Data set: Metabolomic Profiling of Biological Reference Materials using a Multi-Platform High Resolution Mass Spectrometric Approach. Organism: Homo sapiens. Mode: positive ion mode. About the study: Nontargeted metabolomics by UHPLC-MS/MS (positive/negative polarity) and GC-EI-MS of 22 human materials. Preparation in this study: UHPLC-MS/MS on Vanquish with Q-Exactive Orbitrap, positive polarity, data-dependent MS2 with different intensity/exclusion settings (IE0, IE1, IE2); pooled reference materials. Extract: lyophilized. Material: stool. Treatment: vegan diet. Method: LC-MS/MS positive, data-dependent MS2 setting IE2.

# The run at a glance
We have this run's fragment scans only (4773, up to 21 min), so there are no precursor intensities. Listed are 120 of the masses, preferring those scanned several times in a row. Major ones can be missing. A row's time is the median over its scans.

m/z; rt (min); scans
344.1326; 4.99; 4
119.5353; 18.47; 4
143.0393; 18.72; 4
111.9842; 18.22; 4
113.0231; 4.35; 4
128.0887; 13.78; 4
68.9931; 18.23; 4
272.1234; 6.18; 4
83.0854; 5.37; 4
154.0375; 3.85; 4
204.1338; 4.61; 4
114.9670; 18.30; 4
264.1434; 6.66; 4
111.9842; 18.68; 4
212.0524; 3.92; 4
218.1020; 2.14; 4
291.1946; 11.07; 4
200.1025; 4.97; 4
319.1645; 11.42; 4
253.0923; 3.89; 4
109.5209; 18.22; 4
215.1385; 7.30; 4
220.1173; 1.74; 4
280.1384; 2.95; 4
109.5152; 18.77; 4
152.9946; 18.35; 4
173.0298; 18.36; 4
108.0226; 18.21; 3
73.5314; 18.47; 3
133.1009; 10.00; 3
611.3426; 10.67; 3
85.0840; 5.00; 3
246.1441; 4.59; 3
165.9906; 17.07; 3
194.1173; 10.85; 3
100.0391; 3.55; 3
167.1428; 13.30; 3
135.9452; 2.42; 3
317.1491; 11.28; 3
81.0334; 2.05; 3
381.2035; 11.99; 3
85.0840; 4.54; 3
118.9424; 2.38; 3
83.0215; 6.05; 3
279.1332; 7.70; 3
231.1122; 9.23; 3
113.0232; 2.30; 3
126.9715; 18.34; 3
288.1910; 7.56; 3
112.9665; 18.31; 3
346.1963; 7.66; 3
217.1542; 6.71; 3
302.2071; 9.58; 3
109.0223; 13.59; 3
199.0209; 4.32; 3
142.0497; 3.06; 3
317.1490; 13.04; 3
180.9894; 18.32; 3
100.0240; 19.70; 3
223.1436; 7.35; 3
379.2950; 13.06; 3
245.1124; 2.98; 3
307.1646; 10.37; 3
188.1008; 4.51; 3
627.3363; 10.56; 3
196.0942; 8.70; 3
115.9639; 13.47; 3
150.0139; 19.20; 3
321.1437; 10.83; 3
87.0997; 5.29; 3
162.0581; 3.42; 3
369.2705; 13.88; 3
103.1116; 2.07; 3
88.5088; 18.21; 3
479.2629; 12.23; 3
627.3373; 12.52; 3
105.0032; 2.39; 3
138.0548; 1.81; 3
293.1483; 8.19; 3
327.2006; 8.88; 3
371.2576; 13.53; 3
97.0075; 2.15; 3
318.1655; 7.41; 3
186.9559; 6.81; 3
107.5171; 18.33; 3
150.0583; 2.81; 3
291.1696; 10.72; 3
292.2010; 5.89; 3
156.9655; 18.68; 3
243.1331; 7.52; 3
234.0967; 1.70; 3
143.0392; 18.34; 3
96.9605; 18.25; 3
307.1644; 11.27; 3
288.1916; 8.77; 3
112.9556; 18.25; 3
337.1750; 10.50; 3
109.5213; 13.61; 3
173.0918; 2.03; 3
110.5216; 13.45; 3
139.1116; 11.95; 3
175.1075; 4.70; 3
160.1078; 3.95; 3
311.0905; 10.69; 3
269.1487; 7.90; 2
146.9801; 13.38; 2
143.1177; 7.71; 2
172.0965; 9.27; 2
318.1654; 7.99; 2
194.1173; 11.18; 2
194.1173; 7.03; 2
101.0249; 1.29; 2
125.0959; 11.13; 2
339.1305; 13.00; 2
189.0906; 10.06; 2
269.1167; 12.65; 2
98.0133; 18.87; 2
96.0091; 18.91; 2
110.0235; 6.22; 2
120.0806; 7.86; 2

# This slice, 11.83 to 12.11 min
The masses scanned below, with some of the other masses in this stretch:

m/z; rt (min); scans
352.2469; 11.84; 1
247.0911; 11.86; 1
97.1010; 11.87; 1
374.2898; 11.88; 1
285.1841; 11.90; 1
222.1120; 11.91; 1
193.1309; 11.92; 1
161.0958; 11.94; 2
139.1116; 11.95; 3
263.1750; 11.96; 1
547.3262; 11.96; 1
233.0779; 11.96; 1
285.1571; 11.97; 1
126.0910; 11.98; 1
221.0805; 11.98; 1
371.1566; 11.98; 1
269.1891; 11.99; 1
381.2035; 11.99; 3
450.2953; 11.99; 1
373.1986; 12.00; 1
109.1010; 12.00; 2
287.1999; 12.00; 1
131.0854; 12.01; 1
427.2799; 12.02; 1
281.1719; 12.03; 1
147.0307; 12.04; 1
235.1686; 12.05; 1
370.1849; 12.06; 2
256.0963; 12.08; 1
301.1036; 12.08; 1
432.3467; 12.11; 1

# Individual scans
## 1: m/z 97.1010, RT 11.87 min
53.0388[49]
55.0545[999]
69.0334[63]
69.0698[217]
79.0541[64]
Ion formula C7H13+; adduct and structure open. This scan alone may not settle the call.
Fragment ions: 53.0388 C4H5+ (C3H8 lost) | 55.0545 C4H7+ (C3H6 lost) | 69.0698 C5H9+ (C2H4 lost)

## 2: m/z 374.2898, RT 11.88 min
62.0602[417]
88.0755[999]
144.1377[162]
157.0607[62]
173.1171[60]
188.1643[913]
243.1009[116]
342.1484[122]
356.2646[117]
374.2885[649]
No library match. Tentative formulas, best first: C20H40NO5+, score 0.64. Assuming C20H40NO5+: assigned ions: 188.1643 C10H22NO2+, 173.1171 C9H17O3+, 144.1377 C8H18NO+, 88.0755 C4H10NO+, 62.0602 C2H8NO+.

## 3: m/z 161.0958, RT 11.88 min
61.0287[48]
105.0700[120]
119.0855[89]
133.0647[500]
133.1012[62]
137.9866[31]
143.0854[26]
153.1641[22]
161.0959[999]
Ion formula C11H13O+; adduct and structure open.
Fragment ions: 105.0700 C8H9+ (C3H4O lost) | 119.0855 C9H11+ (C2H2O lost) | 133.0647 C9H9O+ (C2H4 lost) | 133.1012 C10H13+ (CO lost) | 143.0854 C11H11+ (H2O lost) | 161.0959 precursor

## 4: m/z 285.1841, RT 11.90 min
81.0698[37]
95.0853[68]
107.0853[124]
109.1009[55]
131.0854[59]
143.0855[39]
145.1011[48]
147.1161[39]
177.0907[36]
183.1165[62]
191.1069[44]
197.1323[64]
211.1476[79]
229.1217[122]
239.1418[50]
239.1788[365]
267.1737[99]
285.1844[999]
Ion formula C19H25O2+; adduct and structure open.
Fragment ions: 81.0698 C6H9+ | 95.0853 C7H11+ | 107.0853 C8H11+ | 109.1009 C8H13+ | 131.0854 C10H11+ | 143.0855 C11H11+ | 145.1011 C11H13+ | 147.1161 C11H15+ | 177.0907 C11H13O2+ | 183.1165 C14H15+ | 191.1069 C12H15O2+ (C7H10 lost) | 197.1323 C15H17+ (C4H8O2 lost) | 211.1476 C16H19+ (C3H6O2 lost) | 229.1217 C15H17O2+ (C4H8 lost) | 239.1418 C17H19O+ (C2H6O lost) | 239.1788 C18H23+ (CH2O2 lost) | 267.1737 C19H23O+ (H2O lost) | 285.1844 precursor

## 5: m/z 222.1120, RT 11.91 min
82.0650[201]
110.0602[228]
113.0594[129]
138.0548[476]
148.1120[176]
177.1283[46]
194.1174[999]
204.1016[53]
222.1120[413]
C12H16NO3+; most likely C12H15NO3 as [M+H]+. No structure assigned.
Candidates for C12H15NO3 [M+H]+, with the chance of each: CCC(C)C1C(=O)OCc2ccc(C=O)n21 (0.42) | Cc1ccc(C=O)n1C1C(=O)OC(C)C1C (in silico) (0.03) | other (0.55)
Fragment ions: 82.0650 C5H8N+ | 110.0602 C6H8NO+ | 113.0594 C6H9O2+ | 138.0548 C7H8NO2+ (C5H8O lost) | 148.1120 C10H14N+ (C2H2O3 lost) | 194.1174 C11H16NO2+ (CO lost) | 204.1016 C12H14NO2+ (H2O lost) | 222.1120 precursor

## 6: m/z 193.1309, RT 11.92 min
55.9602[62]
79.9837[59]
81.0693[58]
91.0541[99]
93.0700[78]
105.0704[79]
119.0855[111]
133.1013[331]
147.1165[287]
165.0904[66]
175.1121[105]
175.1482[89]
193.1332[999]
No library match. No formula scored well. Small ions: 81.0693 C6H9+.

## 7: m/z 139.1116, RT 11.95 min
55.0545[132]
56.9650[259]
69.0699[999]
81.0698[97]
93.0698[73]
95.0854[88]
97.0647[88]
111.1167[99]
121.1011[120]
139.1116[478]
Ion formula C9H15O+; adduct and structure open.
Candidates, with the chance of each: Trans,cis-2,6-Nonadienal, CCC=CCCC=CC=O as [M+H]+ (0.10) | 4-Hydroxynonenal, CCCCCC(O)C=CC=O as [M+H-H2O]+ (0.05) | 2-prop-2-enylcyclohexan-1-one, C=CCC1CCCCC1=O as [M+H]+ (0.03) | other (0.82)
Fragment ions: 55.0545 C4H7+ (C5H8O lost) | 69.0699 C5H9+ (C4H6O lost) | 81.0698 C6H9+ (C3H6O lost) | 93.0698 C7H9+ (C2H6O lost) | 95.0854 C7H11+ (C2H4O lost) | 97.0647 C6H9O+ (C3H6 lost) | 111.1167 C8H15+ (CO lost) | 121.1011 C9H13+ (H2O lost) | 139.1116 precursor

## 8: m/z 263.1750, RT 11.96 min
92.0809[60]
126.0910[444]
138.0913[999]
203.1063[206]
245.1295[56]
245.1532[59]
Ion formula C15H23N2O2+; adduct and structure open.
Fragment ions: 126.0910 C7H12NO+ | 138.0913 C8H12NO+ | 203.1063 C13H15O2+ (C2H8N2 lost)

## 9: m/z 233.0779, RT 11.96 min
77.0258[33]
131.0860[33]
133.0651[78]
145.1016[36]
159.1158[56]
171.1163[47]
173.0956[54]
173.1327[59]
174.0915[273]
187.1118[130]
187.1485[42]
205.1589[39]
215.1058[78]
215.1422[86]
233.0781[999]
Best ion formula, uncertain: C11H14NaO4+. This scan alone may not settle the call.

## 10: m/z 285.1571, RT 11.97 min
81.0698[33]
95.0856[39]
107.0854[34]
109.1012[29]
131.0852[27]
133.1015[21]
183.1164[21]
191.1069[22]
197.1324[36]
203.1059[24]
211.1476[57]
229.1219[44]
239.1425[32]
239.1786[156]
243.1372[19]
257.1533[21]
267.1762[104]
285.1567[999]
Best ion formula, uncertain: C15H22N2NaO2+. This ion alone may not settle the call.
Fragment ions: 81.0698 C6H9+ | 95.0856 C7H11+ | 107.0854 C8H11+ | 109.1012 C8H13+ | 131.0852 C10H11+ | 133.1015 C10H13+ | 183.1164 C14H15+ | 191.1069 C12H15O2+ (C3H7N2Na lost) | 197.1324 C15H17+ | 203.1059 C13H15O2+ (C2H7N2Na lost) | 229.1219 C15H17O2+ | 285.1567 precursor

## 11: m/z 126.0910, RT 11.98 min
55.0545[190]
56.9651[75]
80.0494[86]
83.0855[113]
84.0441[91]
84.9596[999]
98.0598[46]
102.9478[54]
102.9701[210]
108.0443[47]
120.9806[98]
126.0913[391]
Ion formula C7H12NO+; adduct and structure open. Some main peaks are unassigned, so the spectrum may be mixed.

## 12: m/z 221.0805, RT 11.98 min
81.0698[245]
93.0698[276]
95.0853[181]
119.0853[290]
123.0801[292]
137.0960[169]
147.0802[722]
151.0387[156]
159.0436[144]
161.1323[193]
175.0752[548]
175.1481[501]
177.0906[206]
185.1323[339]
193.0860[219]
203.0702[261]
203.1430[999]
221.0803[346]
Ion formula C12H13O4+; adduct and structure open.
Fragment ions: 81.0698 C6H9+ | 93.0698 C7H9+ | 119.0853 C9H11+ | 123.0801 C8H11O+ (C4H2O3 lost) | 137.0960 C9H13O+ (C3O3 lost) | 147.0802 C10H11O+ (C2H2O3 lost) | 151.0387 C8H7O3+ (C4H6O lost) | 159.0436 C10H7O2+ (C2H6O2 lost) | 175.0752 C11H11O2+ (CH2O2 lost) | 177.0906 C11H13O2+ (CO2 lost) | 193.0860 C11H13O3+ (CO lost) | 203.0702 C12H11O3+ (H2O lost) | 221.0803 precursor

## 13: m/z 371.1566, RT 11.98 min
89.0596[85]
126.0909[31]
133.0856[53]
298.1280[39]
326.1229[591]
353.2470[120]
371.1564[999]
Best ion formula, uncertain: C18H24N2NaO5+. This ion alone may not settle the call.
Fragment ions: 126.0909 C7H12NO+ | 326.1229 C16H19N2NaO4+• | 371.1564 precursor

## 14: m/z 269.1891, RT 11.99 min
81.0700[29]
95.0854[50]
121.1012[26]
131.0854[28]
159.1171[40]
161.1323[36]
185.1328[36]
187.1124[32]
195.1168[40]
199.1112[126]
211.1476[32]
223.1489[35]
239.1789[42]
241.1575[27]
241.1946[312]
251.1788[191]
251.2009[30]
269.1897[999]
Ion formula C19H25O+; adduct and structure open.
Fragment ions: 81.0700 C6H9+ | 95.0854 C7H11+ | 121.1012 C9H13+ | 131.0854 C10H11+ | 159.1171 C12H15+ | 161.1323 C12H17+ | 185.1328 C14H17+ (C5H8O lost) | 187.1124 C13H15O+ (C6H10 lost) | 195.1168 C15H15+ (C4H10O lost) | 199.1112 C14H15O+ (C5H10 lost) | 211.1476 C16H19+ (C3H6O lost) | 239.1789 C18H23+ (CH2O lost) | 241.1575 C17H21O+ (C2H4 lost) | 241.1946 C18H25+ (CO lost) | 251.1788 C19H23+ (H2O lost) | 269.1897 precursor

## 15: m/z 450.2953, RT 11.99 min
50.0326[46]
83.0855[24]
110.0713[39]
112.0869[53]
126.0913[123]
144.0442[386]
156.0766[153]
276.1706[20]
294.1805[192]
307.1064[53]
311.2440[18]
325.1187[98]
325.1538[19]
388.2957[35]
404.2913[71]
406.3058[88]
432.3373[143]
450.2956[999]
C24H40N3O5+; most likely C24H39N3O5 as [M+H]+. No structure assigned.
Fragment ions: 83.0855 C6H11+ | 110.0713 C5H8N3+ | 112.0869 C5H10N3+ | 126.0913 C7H12NO+ | 144.0442 C9H6NO+ | 156.0766 C6H10N3O2+ | 276.1706 C15H22N3O2+ | 294.1805 C15H24N3O3+ | 388.2957 C23H38N3O2+ (CH2O3 lost) | 404.2913 C23H38N3O3+ (CH2O2 lost) | 406.3058 C23H40N3O3+ (CO2 lost) | 450.2956 precursor

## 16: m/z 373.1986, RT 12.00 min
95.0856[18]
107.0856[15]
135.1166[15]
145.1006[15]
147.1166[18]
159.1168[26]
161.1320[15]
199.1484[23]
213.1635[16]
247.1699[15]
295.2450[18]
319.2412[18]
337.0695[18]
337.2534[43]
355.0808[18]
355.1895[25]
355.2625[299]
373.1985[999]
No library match. No formula scored well. Small ions: 161.1320 C12H17+, 159.1168 C12H15+, 147.1166 C11H15+, 145.1006 C11H13+, 135.1166 C10H15+, 107.0856 C8H11+, 95.0856 C7H11+.

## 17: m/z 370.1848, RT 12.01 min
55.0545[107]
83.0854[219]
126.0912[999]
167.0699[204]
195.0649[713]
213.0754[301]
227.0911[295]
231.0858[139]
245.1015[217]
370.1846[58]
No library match. Tentative formulas, best first: C18H28NO7+, score 0.82. Assuming C18H28NO7+: peaks explained: 245.1015 C11H17O6+, 231.0858 C10H15O6+, 227.0911 C11H15O5+, 213.0754 C10H13O5+, 195.0649 C10H11O4+, 167.0699 C9H11O3+, 83.0854 C6H11+, 55.0545 C4H7+.

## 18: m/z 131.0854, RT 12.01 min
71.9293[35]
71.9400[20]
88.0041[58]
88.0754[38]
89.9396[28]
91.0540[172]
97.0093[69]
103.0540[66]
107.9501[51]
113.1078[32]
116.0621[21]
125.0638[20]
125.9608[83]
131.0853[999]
Ion formula C10H11+; adduct and structure open.

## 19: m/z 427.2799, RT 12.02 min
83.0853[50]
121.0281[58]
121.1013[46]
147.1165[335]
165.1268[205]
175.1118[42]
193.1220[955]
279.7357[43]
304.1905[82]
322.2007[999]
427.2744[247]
C22H39N2O6+; most likely C22H35NO6 as [M+NH4]+. No structure assigned.
Fragment ions: 83.0853 C6H11+ | 121.0281 C7H5O2+ | 121.1013 C9H13+ | 147.1165 C11H15+ | 165.1268 C11H17O+ | 175.1118 C12H15O+ | 193.1220 C12H17O2+ | 322.2007 C18H28NO4+

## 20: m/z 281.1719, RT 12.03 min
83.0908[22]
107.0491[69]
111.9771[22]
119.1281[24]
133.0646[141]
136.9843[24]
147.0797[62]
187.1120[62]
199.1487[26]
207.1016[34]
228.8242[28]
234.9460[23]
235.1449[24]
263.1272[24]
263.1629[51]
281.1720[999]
Best ion formula, uncertain: C14H26NaO4+. This ion alone may not settle the call.

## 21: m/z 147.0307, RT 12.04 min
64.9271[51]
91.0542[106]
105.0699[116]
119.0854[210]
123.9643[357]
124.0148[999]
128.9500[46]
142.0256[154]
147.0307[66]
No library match. No formula scored well.

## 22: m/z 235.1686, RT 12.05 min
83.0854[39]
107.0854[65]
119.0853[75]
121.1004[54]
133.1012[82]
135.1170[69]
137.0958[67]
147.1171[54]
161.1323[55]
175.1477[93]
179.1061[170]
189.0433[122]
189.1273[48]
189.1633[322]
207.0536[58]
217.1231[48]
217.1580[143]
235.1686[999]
Ion formula C15H23O2+; adduct and structure open.
Fragment ions: 83.0854 C6H11+ | 107.0854 C8H11+ | 119.0853 C9H11+ | 121.1004 C9H13+ | 133.1012 C10H13+ | 135.1170 C10H15+ | 137.0958 C9H13O+ (C6H10O lost) | 147.1171 C11H15+ (C4H8O2 lost) | 161.1323 C12H17+ (C3H6O2 lost) | 175.1477 C13H19+ (C2H4O2 lost) | 179.1061 C11H15O2+ (C4H8 lost) | 189.1273 C13H17O+ (C2H6O lost) | 189.1633 C14H21+ (CH2O2 lost) | 217.1580 C15H21O+ (H2O lost) | 235.1686 precursor

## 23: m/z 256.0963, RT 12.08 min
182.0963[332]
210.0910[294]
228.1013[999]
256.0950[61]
C15H14NO3+; most likely C15H13NO3 as [M+H]+. No structure assigned.
Candidates for C15H13NO3 [M+H]+, with the chance of each: O=Cc1ccc2n1C(Cc1ccccc1)C(=O)OC2 (0.31) | other (0.69)
Fragment ions: 182.0963 C13H12N+ (C2H2O3 lost) | 210.0910 C14H12NO+ (CH2O2 lost) | 228.1013 C14H14NO2+ (CO lost) | 256.0950 precursor

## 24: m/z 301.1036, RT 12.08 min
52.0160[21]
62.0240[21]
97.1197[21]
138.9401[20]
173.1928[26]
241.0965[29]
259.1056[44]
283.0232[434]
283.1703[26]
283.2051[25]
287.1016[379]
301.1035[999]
Ion formula C15H18NaO5+; adduct and structure open. This ion alone may not settle the call.

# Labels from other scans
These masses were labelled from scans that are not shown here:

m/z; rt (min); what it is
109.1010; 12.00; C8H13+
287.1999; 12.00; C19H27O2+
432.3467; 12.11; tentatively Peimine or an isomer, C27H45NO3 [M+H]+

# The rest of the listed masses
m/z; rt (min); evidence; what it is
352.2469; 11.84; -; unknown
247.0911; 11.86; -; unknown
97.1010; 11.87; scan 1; probably C7H13+
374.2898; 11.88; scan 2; unknown
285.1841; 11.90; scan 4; C19H25O2+
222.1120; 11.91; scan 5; probably C12H15NO3 [M+H]+
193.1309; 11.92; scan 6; unknown
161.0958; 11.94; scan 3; C11H13O+
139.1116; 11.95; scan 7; C9H15O+
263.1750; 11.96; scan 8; C15H23N2O2+
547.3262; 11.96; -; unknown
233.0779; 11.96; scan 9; tentatively C11H14NaO4+
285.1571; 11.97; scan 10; tentatively C15H22N2NaO2+
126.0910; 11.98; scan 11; probably C7H12NO+ (the spectrum may be mixed)
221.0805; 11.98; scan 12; C12H13O4+
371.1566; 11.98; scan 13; tentatively C18H24N2NaO5+
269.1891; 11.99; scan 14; C19H25O+
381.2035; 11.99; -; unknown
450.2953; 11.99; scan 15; probably C24H39N3O5 [M+H]+
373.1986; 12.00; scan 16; unknown
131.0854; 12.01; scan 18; probably C10H11+
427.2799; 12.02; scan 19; probably C22H35NO6 [M+NH4]+
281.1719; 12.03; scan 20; tentatively C14H26NaO4+
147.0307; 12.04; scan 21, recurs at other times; unknown (perhaps background, or a peak's tail)
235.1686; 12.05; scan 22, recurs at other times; C15H23O2+ (perhaps background, or a peak's tail)
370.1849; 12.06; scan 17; unknown
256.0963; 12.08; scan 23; probably C15H13NO3 [M+H]+
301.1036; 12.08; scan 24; probably C15H18NaO5+